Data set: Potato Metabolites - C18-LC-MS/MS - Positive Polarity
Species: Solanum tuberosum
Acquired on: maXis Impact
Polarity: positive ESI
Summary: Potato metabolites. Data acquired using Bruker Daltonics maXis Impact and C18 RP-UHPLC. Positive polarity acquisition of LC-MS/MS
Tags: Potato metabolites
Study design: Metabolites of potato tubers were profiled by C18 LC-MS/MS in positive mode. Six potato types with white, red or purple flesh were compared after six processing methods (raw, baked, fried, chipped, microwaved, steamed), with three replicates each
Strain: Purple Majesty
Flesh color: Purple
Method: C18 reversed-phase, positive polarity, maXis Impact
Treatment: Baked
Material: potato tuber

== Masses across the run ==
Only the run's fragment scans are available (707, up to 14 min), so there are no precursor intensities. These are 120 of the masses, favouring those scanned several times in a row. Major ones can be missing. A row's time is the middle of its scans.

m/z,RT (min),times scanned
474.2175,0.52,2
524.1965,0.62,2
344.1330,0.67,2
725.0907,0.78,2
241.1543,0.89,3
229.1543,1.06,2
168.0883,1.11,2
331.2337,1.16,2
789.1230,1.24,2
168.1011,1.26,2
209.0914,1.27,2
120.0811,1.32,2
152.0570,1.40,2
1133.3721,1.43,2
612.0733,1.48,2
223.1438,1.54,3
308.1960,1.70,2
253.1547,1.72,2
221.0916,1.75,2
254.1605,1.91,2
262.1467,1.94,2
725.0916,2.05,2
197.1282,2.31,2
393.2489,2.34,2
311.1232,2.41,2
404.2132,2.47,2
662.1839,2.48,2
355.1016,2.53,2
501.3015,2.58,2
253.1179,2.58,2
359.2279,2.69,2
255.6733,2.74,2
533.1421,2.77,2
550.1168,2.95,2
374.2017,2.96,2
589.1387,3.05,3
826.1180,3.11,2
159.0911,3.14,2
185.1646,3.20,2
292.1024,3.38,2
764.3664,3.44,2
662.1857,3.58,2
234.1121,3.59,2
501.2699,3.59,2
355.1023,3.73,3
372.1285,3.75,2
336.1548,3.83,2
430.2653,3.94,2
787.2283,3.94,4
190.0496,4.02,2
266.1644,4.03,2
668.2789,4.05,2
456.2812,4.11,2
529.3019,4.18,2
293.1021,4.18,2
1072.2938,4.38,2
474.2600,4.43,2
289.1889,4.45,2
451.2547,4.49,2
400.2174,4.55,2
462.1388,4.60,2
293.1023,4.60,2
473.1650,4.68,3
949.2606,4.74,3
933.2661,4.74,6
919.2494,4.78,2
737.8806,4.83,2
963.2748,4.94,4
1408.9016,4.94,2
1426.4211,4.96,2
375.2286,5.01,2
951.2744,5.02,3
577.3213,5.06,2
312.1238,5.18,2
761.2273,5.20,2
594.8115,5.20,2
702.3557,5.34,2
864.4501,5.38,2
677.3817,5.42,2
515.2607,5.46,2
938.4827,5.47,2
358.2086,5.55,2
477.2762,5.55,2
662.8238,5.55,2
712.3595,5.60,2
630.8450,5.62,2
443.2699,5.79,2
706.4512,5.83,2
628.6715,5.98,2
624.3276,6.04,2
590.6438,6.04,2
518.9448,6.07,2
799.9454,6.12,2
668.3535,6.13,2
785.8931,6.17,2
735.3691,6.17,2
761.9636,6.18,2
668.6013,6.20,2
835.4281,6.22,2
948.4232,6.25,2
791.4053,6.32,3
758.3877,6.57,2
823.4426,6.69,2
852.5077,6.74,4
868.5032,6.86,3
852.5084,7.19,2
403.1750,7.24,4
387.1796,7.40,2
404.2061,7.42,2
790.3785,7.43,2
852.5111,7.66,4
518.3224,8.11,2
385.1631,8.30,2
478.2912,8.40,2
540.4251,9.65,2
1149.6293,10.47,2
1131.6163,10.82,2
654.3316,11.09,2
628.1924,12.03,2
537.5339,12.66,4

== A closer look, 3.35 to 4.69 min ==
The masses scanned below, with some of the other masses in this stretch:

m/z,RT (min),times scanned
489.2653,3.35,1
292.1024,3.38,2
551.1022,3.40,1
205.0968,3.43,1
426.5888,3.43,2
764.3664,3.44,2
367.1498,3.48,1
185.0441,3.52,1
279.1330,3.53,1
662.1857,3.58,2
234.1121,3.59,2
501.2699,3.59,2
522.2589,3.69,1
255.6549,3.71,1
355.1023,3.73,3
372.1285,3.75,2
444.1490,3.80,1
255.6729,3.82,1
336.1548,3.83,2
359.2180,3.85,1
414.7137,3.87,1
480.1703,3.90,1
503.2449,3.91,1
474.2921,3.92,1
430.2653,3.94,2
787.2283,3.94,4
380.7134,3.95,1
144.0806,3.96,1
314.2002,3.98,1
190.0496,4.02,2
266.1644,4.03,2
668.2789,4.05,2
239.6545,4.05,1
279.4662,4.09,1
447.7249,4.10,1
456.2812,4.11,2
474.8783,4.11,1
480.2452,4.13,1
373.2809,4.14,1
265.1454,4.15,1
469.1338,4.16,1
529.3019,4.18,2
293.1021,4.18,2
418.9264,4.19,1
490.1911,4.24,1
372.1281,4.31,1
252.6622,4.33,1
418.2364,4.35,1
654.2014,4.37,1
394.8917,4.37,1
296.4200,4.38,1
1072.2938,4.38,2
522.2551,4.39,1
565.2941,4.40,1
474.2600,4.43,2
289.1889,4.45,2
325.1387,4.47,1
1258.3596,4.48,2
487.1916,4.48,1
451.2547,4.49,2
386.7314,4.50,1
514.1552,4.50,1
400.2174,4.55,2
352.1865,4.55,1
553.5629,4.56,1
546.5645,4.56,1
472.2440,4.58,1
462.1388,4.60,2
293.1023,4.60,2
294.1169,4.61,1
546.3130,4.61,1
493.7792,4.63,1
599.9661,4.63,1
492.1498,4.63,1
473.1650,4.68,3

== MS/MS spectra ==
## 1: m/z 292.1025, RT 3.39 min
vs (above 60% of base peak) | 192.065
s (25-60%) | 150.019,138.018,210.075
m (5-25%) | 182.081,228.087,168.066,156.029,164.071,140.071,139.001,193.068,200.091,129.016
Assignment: Ion formula C11H18NO8+; adduct and structure open. Estimated probability 1.00. Likely class: Carboxylic acids and derivatives.
Peaks:
228.087 C10H14NO5+ (CH2O2 + H2O lost)
210.075 C10H12NO4+
200.091 C9H14NO4+ (C2H4O4 lost)
192.065 C10H10NO3+
182.081 C9H12NO3+ (C2H6O5 lost)
168.066 C8H10NO3+ (C3H8O5 lost)
164.071 C9H10NO2+
156.029 C6H6NO4+ (C5H12O4 lost)
150.019 C7H4NO3+
140.071 C7H10NO2+ (C4H8O6 lost)
138.018 C6H4NO3+

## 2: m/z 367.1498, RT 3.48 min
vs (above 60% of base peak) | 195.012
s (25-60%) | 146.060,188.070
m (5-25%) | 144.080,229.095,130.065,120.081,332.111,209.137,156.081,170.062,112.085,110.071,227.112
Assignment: Likely formula C17H22N2O7 ([M+H]+, ion C17H23N2O7+). Estimated probability 0.81.
Ranked candidates for C17H22N2O7 [M+H]+:
0.34 1-beta-D-Glucopyranosyl-L-tryptophan, NC(Cc1cn(C2OC(CO)C(O)C(O)C2O)c2ccccc12)C(=O)O
0.66 none of these
Peaks:
332.111 C17H18NO6+ (H2O + NH3 lost)
229.095 C13H13N2O2+ (C4H10O5 lost)
188.070 C11H10NO2+ (C6H13NO5 lost)
156.081 C11H10N+
146.060 C9H8NO+
144.080 C10H10N+
130.065 C9H8N+
120.081 C8H10N+

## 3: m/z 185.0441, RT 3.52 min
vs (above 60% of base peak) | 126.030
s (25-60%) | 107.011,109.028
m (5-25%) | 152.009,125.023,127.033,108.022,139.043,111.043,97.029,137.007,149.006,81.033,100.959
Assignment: Ion formula C8H9O5+; adduct and structure open. This scan alone may not settle the call. Estimated probability 0.94.
Ranked candidates for C8H8O5 [M+H]+:
0.29 4-O-methylgallic acid, COc1c(O)cc(C(=O)O)cc1O
0.19 3-O-methylgallic acid, COc1cc(C(=O)O)cc(O)c1O
0.03 COC1=CC(O)(C(=O)O)C(=O)C=C1
0.49 none of these
Peaks:
152.009 C7H4O4+•
126.030 C6H6O3+•
125.023 C6H5O3+ (C2H4O2 lost)
111.043 C6H7O2+ (C2H2O3 lost)
109.028 C6H5O2+ (C2H4O3 lost)
97.029 C5H5O2+ (C3H4O3 lost)
81.033 C5H5O+ (C3H4O4 lost)

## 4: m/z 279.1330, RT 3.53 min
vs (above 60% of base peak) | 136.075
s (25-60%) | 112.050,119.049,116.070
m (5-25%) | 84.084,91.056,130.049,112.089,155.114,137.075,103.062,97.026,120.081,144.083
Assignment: Fragments with one fitting formula: 120.081 C8H10N+, 116.070 C5H10NO2+.

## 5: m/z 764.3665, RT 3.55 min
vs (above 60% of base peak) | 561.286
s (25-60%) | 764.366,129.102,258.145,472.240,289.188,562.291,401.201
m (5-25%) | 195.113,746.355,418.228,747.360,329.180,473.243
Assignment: Likely formula C31H53N7O15 ([M+H]+, ion C31H54N7O15+). Estimated probability 1.00.
Ranked candidates for C31H53N7O15 [M+H]+:
0.52 CC(=O)NC1C(O)OC(CO)C(O)C1OC(C)C(=O)NC(C)C(=O)NC(CCC(=O)NC(CCCCN)C(=O)NC(C)C(=O)NC(C)C(=O)O)C(=O)O
0.48 none of these
Peaks:
764.366 C31H54N7O15+ precursor
747.360 C31H53N7O14+•
746.355 C31H52N7O14+ (H2O lost)
195.113 C10H15N2O2+

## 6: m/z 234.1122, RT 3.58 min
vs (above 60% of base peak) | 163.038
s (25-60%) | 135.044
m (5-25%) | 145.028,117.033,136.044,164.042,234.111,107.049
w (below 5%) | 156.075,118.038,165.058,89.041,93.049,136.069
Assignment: Ion formula C13H16NO3+; adduct and structure open. Estimated probability 1.00.
Peaks:
234.111 C13H16NO3+ precursor
163.038 C9H7O3+ (C4H9N lost)
145.028 C9H5O2+ (C4H11NO lost)
135.044 C8H7O2+ (C5H9NO lost)
117.033 C8H5O+ (C5H11NO2 lost)
107.049 C7H7O+ (C6H9NO2 lost)

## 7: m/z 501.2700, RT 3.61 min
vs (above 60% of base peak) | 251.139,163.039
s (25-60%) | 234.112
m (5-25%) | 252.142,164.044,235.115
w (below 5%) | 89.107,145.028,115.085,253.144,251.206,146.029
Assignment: Ion formula C26H37N4O6+; adduct and structure open. Estimated probability 1.00. Likely class: Cinnamic acids and derivatives.
Peaks:
251.139 C13H19N2O3+
234.112 C13H16NO3+
163.039 C9H7O3+

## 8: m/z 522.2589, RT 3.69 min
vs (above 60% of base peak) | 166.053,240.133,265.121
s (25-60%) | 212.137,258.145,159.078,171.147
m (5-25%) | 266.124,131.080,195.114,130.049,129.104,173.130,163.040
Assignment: Likely formula C21H39N5O8S ([M+H]+, ion C21H40N5O8S+). Estimated probability 0.89.
Peaks:
258.145 C11H20N3O4+
240.133 C11H18N3O3+
195.114 C10H15N2O2+
166.053 C5H12NO3S+
163.040 C9H7O3+
130.049 C5H8NO3+

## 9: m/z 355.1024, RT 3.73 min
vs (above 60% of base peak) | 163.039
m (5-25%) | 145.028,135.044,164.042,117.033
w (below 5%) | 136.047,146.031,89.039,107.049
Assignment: [M+H]+, C16H18O9, O=C(C=Cc1ccc(O)c(O)c1)OC1CC(O)(C(=O)O)CC(O)C1O, Chlorogenic Acid [level 2] The spectrum does not separate it from Cryptochlorogenic acid (O=C(C=Cc1ccc(O)c(O)c1)OC1C(O)CC(O)(C(=O)O)CC1O).
Peaks:
163.039 C9H7O3+ (C7H12O6 lost)
145.028 C9H5O2+
135.044 C8H7O2+
117.033 C8H5O+
107.049 C7H7O+
89.039 C7H5+

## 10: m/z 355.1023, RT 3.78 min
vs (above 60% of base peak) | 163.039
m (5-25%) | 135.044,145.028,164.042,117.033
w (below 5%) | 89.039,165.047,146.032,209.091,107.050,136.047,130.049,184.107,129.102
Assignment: [M+H]+ of Chlorogenic Acid (C16H18O9); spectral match. O=C(C=Cc1ccc(O)c(O)c1)OC1CC(O)(C(=O)O)CC(O)C1O Alternative with the same formula: Cryptochlorogenic acid (O=C(C=Cc1ccc(O)c(O)c1)OC1C(O)CC(O)(C(=O)O)CC1O).
Peaks:
163.039 C9H7O3+ (C7H12O6 lost)
145.028 C9H5O2+
135.044 C8H7O2+
117.033 C8H5O+
89.039 C7H5+

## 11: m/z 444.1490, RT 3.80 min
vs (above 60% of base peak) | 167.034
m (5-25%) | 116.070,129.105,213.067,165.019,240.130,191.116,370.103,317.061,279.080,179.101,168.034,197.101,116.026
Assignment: Fragments with one fitting formula: 116.070 C5H10NO2+.

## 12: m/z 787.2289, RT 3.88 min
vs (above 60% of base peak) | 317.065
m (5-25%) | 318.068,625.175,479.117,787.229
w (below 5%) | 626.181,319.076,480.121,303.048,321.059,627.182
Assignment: Ion formula C34H43O21+; adduct and structure open. Estimated probability 1.00. Likely class: Flavonoids.
Ranked candidates:
0.12 COc1cc(-c2oc3cc(OC4OC(COC5OC(C)C(O)C(O)C5O)C(O)C(O)C4O)cc(O)c3c(=O)c2OC2OC(CO)C(O)C(O)C2O)ccc1O as [M+H]+
0.08 COc1cc(-c2oc3cc(OC4OC(CO)C(O)C(O)C4O)cc(O)c3c(=O)c2OC2OC(COC3OC(C)C(O)C(O)C3O)C(O)C(O)C2O)ccc1O as [M+H]+
0.07 COc1ccc(-c2oc3cc(OC4OC(CO)C(O)C(O)C4O)cc(O)c3c(=O)c2OC2OC(COC3OC(C)C(O)C(O)C3O)C(O)C(O)C2O)cc1O as [M+H]+
0.07 COc1cc(-c2[o+]c3cc(O)cc(OC4OC(CO)C(O)C(O)C4O)c3cc2OC2OC(COC3OC(C)C(O)C(O)C3O)C(O)C(O)C2O)cc(O)c1O as [M]+
0.66 none of these
Peaks:
787.229 C34H43O21+ precursor
625.175 C28H33O16+ (C6H10O5 lost)
479.117 C22H23O12+
317.065 C16H13O7+

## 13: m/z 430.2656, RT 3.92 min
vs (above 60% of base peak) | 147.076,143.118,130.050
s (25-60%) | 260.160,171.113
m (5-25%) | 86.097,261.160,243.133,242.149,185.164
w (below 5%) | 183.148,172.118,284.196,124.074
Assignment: Likely formula C19H35N5O6 ([M+H]+, ion C19H36N5O6+). Estimated probability 0.98. Likely class: Polypeptides.
Ranked candidates for C19H35N5O6 [M+H]+:
0.09 CC(C)CC(NC(=O)C(NC(=O)C(C)N)C(C)C)C(=O)NC(CCC(N)=O)C(=O)O (in silico)
0.03 CCC(C)C(NC(=O)C(NC(=O)C(C)N)C(C)C)C(=O)NC(CCC(N)=O)C(=O)O (in silico)
0.88 none of these
Peaks:
284.196 C14H26N3O3+ (C5H10N2O3 lost)
260.160 C11H22N3O4+ (C8H14N2O2 lost)
243.133 C11H19N2O4+ (C8H17N3O2 lost)
242.149 C11H20N3O3+ (C8H16N2O3 lost)
185.164 C10H21N2O+
183.148 C10H19N2O+
171.113 C8H15N2O2+
147.076 C5H11N2O3+
143.118 C7H15N2O+
130.050 C5H8NO3+
86.097 C5H12N+

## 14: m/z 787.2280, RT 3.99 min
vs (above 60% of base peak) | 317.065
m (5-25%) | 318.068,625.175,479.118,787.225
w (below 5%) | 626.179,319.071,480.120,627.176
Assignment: Ion formula C34H43O21+; adduct and structure open. Estimated probability 1.00. Likely class: Flavonoids.
Ranked candidates:
0.12 COc1cc(-c2oc3cc(OC4OC(COC5OC(C)C(O)C(O)C5O)C(O)C(O)C4O)cc(O)c3c(=O)c2OC2OC(CO)C(O)C(O)C2O)ccc1O as [M+H]+
0.08 COc1cc(-c2oc3cc(OC4OC(CO)C(O)C(O)C4O)cc(O)c3c(=O)c2OC2OC(COC3OC(C)C(O)C(O)C3O)C(O)C(O)C2O)ccc1O as [M+H]+
0.07 COc1ccc(-c2oc3cc(OC4OC(CO)C(O)C(O)C4O)cc(O)c3c(=O)c2OC2OC(COC3OC(C)C(O)C(O)C3O)C(O)C(O)C2O)cc1O as [M+H]+
0.07 COc1cc(-c2[o+]c3cc(O)cc(OC4OC(CO)C(O)C(O)C4O)c3cc2OC2OC(COC3OC(C)C(O)C(O)C3O)C(O)C(O)C2O)cc(O)c1O as [M]+
0.66 none of these
Peaks:
787.225 C34H43O21+ precursor
625.175 C28H33O16+ (C6H10O5 lost)
479.118 C22H23O12+
317.065 C16H13O7+

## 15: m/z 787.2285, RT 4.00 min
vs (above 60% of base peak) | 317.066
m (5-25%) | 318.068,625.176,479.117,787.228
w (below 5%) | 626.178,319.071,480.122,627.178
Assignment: Ion formula C34H43O21+; adduct and structure open. Estimated probability 1.00. Likely class: Flavonoids.
Ranked candidates:
0.12 COc1cc(-c2oc3cc(OC4OC(COC5OC(C)C(O)C(O)C5O)C(O)C(O)C4O)cc(O)c3c(=O)c2OC2OC(CO)C(O)C(O)C2O)ccc1O as [M+H]+
0.08 COc1cc(-c2oc3cc(OC4OC(CO)C(O)C(O)C4O)cc(O)c3c(=O)c2OC2OC(COC3OC(C)C(O)C(O)C3O)C(O)C(O)C2O)ccc1O as [M+H]+
0.07 COc1ccc(-c2oc3cc(OC4OC(CO)C(O)C(O)C4O)cc(O)c3c(=O)c2OC2OC(COC3OC(C)C(O)C(O)C3O)C(O)C(O)C2O)cc1O as [M+H]+
0.07 COc1cc(-c2[o+]c3cc(O)cc(OC4OC(CO)C(O)C(O)C4O)c3cc2OC2OC(COC3OC(C)C(O)C(O)C3O)C(O)C(O)C2O)cc(O)c1O as [M]+
0.66 none of these
Peaks:
787.228 C34H43O21+ precursor
625.176 C28H33O16+ (C6H10O5 lost)
479.117 C22H23O12+
317.066 C16H13O7+

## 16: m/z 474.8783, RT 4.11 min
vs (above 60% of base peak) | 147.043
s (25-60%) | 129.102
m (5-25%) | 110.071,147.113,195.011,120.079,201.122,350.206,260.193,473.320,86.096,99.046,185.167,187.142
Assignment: Fragments with one fitting formula: 86.096 C5H12N+.

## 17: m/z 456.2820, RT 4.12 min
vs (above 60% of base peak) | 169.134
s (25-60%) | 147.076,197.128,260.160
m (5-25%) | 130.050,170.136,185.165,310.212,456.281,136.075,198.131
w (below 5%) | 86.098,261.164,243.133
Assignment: Likely formula C21H37N5O6 ([M+H]+, ion C21H38N5O6+). Estimated probability 1.00. Likely class: Polypeptides.
Ranked candidates for C21H37N5O6 [M+H]+:
0.14 CC(C)CC(NC(=O)C(NC(=O)C1CCCN1)C(C)C)C(=O)NC(CCC(N)=O)C(=O)O (in silico)
0.07 CCC(C)C(NC(=O)C(NC(=O)C1CCCN1)C(C)C)C(=O)NC(CCC(N)=O)C(=O)O (in silico)
0.79 none of these
Peaks:
456.281 C21H38N5O6+ precursor
310.212 C16H28N3O3+ (C5H10N2O3 lost)
260.160 C11H22N3O4+ (C10H16N2O2 lost)
243.133 C11H19N2O4+
197.128 C10H17N2O2+
185.165 C10H21N2O+
169.134 C9H17N2O+
147.076 C5H11N2O3+
136.075 C8H10NO+
130.050 C5H8NO3+

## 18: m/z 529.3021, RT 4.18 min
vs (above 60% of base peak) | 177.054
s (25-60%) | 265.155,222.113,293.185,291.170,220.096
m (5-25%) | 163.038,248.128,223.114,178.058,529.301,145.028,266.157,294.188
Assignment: Ion formula C28H41N4O6+; adduct and structure open. Estimated probability 0.99.
Peaks:
529.301 C28H41N4O6+ precursor
293.185 C16H25N2O3+
291.170 C16H23N2O3+
265.155 C14H21N2O3+
248.128 C14H18NO3+
222.113 C12H16NO3+
220.096 C12H14NO3+
177.054 C10H9O3+
163.038 C9H7O3+
145.028 C9H5O2+

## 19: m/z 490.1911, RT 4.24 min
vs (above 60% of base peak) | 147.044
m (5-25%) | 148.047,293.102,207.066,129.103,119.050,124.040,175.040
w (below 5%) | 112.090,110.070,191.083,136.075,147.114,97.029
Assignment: Tentative composition C21H32NO12+. Another ion of the same compound would help confirm this. Estimated probability 0.68.
Peaks:
293.102 C15H17O6+ (C6H15NO6 lost)
207.066 C11H11O4+
147.044 C9H7O2+
119.050 C8H7O+

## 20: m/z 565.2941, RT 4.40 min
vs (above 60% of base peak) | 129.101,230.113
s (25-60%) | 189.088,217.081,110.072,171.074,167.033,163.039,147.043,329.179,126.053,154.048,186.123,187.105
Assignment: Unassigned.

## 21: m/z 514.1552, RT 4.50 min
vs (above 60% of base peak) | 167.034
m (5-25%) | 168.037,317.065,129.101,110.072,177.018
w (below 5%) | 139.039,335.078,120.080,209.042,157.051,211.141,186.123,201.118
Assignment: Likely formula C22H24O13 ([M+NH4]+, ion C22H28NO13+). Estimated probability 0.94.
Peaks:
317.065 C16H13O7+ (C6H15NO6 lost)
177.018 C9H5O4+
167.034 C8H7O4+

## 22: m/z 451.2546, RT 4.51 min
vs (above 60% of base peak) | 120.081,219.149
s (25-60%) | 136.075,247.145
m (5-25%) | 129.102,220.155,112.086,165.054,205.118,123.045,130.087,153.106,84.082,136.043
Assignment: Tentative composition C22H35N4O6+. Estimated probability 0.55.
Peaks:
247.145 C14H19N2O2+
219.149 C13H19N2O+
205.118 C8H17N2O4+
165.054 C9H9O3+
136.075 C8H10NO+
120.081 C8H10N+
112.086 C5H10N3+

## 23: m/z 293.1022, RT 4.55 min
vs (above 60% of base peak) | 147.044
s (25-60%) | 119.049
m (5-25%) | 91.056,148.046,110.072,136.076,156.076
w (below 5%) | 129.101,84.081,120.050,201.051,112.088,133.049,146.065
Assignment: Ion formula C15H17O6+; adduct and structure open. Estimated probability 0.98. Likely class: Cinnamic acids and derivatives.
Ranked candidates:
0.13 O=C(C=Cc1ccc(O)cc1)OC1COC2C(O)COC12 as [M+H]+
0.07 CC1OC(O)C(OC(=O)C=Cc2ccc(O)cc2)C(O)C1O as [M+H-H2O]+ (in silico)
0.80 none of these
Peaks:
147.044 C9H7O2+ (C6H10O4 lost)
119.049 C8H7O+ (C7H10O5 lost)

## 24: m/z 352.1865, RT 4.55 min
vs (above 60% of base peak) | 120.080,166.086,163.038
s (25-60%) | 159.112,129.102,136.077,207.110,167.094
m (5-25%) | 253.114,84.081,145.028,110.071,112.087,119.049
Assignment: Tentatively Val-Ser-Phe, CC(C)C(N)C(=O)NC(CO)C(=O)NC(Cc1ccccc1)C(=O)O or a related isomer (C17H25N3O5, [M+H]+). Estimated probability 0.51.
Ranked candidates for C17H25N3O5 [M+H]+:
0.24 Val-Ser-Phe, CC(C)C(N)C(=O)NC(CO)C(=O)NC(Cc1ccccc1)C(=O)O
0.04 Ser-Val-Phe, CC(C)C(NC(=O)C(N)CO)C(=O)NC(Cc1ccccc1)C(=O)O
0.72 none of these
Peaks:
167.094 C9H13NO2+•
166.086 C9H12NO2+ (C8H14N2O3 lost)
163.038 C9H7O3+ (C8H19N3O2 lost)
159.112 C7H15N2O2+ (C10H11NO3 lost)
145.028 C9H5O2+
120.080 C8H10N+
119.049 C8H7O+
112.087 C5H10N3+
110.071 C5H8N3+
84.081 C5H10N+

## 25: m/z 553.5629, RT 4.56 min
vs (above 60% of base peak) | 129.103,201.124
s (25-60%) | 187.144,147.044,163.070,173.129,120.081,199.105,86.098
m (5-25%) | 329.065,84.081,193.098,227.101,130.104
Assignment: Fragments with one fitting formula: 120.081 C8H10N+, 84.081 C5H10N+.

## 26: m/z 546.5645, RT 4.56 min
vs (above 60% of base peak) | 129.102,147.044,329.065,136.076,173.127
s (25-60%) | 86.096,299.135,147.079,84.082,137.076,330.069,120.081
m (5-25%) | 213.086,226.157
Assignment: Fragments with one fitting formula: 136.076 C8H10NO+, 120.081 C8H10N+, 86.096 C5H12N+.

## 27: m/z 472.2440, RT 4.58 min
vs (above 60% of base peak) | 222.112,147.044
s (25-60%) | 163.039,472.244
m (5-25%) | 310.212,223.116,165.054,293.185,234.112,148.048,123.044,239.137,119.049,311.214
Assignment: Ion formula C25H34N3O6+; adduct and structure open. Estimated probability 0.99.
Peaks:
472.244 C25H34N3O6+ precursor
310.212 C16H28N3O3+ (C9H6O3 lost)
293.185 C16H25N2O3+ (C9H9NO3 lost)
239.137 C12H19N2O3+
234.112 C13H16NO3+
222.112 C12H16NO3+
165.054 C9H9O3+
163.039 C9H7O3+
147.044 C9H7O2+
123.044 C7H7O2+
119.049 C8H7O+

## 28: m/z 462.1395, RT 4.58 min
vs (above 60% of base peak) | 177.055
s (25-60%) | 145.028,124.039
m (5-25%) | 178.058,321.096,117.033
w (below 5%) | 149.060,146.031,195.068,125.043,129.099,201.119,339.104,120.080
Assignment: Likely formula C22H23NO10 ([M+H]+, ion C22H24NO10+). Estimated probability 0.95. Likely class: Cinnamic acids and derivatives.
Ranked candidates for C22H23NO10 [M+H]+:
0.10 COc1cc(C=CC(=O)OCC2OC(OC(=O)c3cccnc3)C(O)C(O)C2O)ccc1O (in silico)
0.06 COc1cc(C=CC(=O)OCC2OC([n+]3cccc(C(=O)[O-])c3)C(O)C(O)C2O)ccc1O (in silico)
0.84 none of these
Peaks:
321.096 C16H17O7+ (C6H7NO3 lost)
177.055 C10H9O3+
149.060 C9H9O2+
145.028 C9H5O2+
124.039 C6H6NO2+
117.033 C8H5O+

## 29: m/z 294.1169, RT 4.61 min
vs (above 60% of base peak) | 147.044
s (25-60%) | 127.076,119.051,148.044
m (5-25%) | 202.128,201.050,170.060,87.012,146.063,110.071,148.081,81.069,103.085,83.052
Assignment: Fragments with one fitting formula: 127.076 C7H11O2+, 103.085 C4H11N2O+, 81.069 C6H9+.

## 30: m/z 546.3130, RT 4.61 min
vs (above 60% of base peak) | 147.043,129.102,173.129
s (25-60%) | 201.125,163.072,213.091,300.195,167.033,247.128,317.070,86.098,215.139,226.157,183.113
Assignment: Not annotated.

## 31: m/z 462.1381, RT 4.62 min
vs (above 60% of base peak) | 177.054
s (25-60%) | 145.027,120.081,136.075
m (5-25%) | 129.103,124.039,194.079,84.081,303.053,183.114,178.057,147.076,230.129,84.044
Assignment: Likely formula C22H23NO10 ([M+H]+, ion C22H24NO10+). Estimated probability 0.89. Likely class: Cinnamic acids and derivatives. This scan alone may not settle the call.
Ranked candidates for C22H23NO10 [M+H]+:
0.08 COc1cc(C=CC(=O)OCC2OC(OC(=O)c3cccnc3)C(O)C(O)C2O)ccc1O (in silico)
0.04 COc1cc(C=CC(=O)OCC2OC([n+]3cccc(C(=O)[O-])c3)C(O)C(O)C2O)ccc1O (in silico)
0.88 none of these
Peaks:
230.129 C15H18O2+•
177.054 C10H9O3+
136.075 C8H10NO+
124.039 C6H6NO2+
120.081 C8H10N+
84.081 C5H10N+
84.044 C4H6NO+

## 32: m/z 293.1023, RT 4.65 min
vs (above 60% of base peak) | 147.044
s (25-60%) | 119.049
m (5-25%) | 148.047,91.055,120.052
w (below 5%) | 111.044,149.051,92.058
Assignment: Ion formula C15H17O6+; adduct and structure open. Estimated probability 0.99. Likely class: Cinnamic acids and derivatives. Possibly formed in the source.
Peaks:
147.044 C9H7O2+ (C6H10O4 lost)
119.049 C8H7O+ (C7H10O5 lost)
91.055 C7H7+

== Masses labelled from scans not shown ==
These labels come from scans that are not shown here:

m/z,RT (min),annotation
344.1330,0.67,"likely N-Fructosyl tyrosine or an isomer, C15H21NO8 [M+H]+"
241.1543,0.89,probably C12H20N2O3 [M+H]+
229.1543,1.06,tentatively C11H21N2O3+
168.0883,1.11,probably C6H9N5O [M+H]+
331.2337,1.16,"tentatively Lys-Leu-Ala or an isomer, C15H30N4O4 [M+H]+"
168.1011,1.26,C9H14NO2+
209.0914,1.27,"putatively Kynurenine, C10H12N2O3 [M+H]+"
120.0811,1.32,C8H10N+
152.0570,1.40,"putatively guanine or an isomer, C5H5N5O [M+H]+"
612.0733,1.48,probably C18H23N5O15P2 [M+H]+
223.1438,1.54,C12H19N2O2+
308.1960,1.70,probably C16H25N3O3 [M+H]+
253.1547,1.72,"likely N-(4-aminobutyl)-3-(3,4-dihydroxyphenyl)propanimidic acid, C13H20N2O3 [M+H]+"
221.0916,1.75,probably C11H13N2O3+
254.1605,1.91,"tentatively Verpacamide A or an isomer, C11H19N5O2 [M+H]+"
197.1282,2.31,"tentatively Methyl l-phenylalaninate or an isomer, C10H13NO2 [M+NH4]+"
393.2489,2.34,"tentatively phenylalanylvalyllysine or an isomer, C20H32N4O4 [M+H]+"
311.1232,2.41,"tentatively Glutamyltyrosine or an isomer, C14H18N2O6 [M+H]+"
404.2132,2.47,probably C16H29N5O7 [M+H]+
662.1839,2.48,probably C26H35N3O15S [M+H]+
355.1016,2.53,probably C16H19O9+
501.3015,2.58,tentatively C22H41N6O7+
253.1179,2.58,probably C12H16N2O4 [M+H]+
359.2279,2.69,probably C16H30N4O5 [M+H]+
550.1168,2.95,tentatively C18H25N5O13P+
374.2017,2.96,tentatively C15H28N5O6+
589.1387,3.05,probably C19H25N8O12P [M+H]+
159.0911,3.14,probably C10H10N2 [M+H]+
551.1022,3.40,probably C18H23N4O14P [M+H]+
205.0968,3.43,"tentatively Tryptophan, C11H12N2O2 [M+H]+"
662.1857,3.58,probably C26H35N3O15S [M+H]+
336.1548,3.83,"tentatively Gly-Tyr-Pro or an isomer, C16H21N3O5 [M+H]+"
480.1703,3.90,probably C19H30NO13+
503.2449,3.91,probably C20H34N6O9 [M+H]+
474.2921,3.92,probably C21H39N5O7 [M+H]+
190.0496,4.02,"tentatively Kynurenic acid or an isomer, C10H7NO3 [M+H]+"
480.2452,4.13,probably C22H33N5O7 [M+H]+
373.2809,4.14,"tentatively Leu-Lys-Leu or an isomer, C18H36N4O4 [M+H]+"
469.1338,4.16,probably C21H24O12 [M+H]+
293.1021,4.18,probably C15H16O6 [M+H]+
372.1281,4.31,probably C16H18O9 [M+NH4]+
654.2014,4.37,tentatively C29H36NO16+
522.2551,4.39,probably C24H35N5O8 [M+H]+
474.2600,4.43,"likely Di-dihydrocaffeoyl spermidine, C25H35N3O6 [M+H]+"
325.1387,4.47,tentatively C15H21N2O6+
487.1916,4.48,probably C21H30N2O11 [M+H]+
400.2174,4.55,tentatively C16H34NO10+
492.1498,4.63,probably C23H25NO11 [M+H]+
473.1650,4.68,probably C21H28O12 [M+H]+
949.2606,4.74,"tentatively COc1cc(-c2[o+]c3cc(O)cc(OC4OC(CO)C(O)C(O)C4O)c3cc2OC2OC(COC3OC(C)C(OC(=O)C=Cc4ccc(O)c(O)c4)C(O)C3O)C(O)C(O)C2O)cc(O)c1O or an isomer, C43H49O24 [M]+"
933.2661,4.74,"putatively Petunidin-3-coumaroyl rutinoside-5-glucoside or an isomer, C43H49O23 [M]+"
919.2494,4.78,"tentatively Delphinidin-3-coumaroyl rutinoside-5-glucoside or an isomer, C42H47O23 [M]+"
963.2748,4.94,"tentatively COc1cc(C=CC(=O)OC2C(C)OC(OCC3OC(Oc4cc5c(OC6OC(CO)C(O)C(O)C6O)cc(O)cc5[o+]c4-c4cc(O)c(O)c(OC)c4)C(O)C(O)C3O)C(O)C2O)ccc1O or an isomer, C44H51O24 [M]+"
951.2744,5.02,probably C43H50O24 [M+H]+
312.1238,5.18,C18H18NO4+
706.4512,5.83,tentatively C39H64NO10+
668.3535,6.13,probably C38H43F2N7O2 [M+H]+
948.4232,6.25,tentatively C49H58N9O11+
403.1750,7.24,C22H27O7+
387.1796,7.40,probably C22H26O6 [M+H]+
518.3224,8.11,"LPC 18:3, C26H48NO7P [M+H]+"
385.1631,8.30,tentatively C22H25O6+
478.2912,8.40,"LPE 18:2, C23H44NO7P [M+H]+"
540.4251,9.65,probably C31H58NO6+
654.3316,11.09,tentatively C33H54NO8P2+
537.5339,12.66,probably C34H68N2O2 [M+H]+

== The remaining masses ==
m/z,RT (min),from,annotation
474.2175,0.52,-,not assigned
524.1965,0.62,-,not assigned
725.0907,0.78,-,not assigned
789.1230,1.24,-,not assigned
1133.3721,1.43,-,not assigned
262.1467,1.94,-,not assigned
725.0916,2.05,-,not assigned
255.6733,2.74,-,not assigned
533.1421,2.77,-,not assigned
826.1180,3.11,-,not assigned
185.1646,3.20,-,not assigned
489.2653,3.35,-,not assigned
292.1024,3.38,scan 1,C11H18NO8+
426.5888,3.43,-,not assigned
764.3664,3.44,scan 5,probably C31H53N7O15 [M+H]+
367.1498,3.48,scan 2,probably C17H22N2O7 [M+H]+
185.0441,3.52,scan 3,probably C8H9O5+
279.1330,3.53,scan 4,not assigned
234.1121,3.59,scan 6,C13H16NO3+
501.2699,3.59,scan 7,C26H37N4O6+
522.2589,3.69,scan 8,probably C21H39N5O8S [M+H]+
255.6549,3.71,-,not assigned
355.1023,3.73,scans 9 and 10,"putatively Chlorogenic Acid or an isomer, C16H18O9 [M+H]+"
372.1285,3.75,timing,probably [M+NH4]+ of the molecule that gives 355.1023 (putatively Chlorogenic Acid or an isomer)
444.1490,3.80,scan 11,not assigned
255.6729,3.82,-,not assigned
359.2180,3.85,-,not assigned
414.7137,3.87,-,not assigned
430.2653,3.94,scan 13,probably C19H35N5O6 [M+H]+
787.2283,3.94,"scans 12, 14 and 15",C34H43O21+
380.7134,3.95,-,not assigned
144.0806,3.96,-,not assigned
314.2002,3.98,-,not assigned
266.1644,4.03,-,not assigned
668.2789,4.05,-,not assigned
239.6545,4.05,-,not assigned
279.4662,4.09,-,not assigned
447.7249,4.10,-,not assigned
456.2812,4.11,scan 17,probably C21H37N5O6 [M+H]+
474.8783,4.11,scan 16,not assigned
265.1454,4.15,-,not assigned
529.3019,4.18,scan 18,C28H41N4O6+
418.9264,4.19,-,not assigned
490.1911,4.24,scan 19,tentatively C21H32NO12+
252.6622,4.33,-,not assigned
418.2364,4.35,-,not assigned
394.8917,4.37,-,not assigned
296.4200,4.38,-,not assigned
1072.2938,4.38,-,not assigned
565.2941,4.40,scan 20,not assigned
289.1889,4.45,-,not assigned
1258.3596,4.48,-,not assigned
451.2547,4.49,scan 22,tentatively C22H35N4O6+
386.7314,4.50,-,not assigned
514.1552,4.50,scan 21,probably C22H24O13 [M+NH4]+
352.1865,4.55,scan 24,"tentatively Val-Ser-Phe or an isomer, C17H25N3O5 [M+H]+"
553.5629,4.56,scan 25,not assigned
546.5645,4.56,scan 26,not assigned
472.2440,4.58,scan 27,C25H34N3O6+
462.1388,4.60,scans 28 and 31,probably C22H23NO10 [M+H]+
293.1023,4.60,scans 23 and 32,C15H17O6+
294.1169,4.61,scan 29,not assigned
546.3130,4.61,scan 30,not assigned
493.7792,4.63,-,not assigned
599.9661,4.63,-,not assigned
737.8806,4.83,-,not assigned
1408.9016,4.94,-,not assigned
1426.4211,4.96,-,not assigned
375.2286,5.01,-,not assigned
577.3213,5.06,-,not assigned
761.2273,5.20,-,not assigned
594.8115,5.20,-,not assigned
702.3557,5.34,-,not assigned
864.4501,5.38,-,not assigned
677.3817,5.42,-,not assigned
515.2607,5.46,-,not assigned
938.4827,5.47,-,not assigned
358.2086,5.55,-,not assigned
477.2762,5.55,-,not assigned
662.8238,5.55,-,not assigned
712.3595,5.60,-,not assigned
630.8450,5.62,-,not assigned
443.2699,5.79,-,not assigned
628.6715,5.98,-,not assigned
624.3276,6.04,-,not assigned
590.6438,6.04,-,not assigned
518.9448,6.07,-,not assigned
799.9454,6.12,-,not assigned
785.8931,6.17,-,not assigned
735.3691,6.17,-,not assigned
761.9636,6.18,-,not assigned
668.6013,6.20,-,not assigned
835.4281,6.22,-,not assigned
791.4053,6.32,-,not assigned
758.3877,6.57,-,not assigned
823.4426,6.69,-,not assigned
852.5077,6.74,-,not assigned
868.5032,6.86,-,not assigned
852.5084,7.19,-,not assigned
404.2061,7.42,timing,probably [M+NH4]+ of the molecule that gives 387.1796 (C22H26O6)
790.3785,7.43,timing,probably [2M+NH4]+ of the molecule that gives 387.1796 (C22H26O6)
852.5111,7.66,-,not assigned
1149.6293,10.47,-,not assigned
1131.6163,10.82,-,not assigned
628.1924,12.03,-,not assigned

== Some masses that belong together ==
- At 3.73 min, 2 masses probably come from one molecule, putatively Chlorogenic Acid or an isomer (C16H18O9): 355.1023 [M+H]+ and 372.1285 [M+NH4]+.
- At 7.40 min, 3 masses probably come from one molecule, C22H26O6: 387.1796 [M+H]+, 404.2061 [M+NH4]+ and 790.3785 [2M+NH4]+.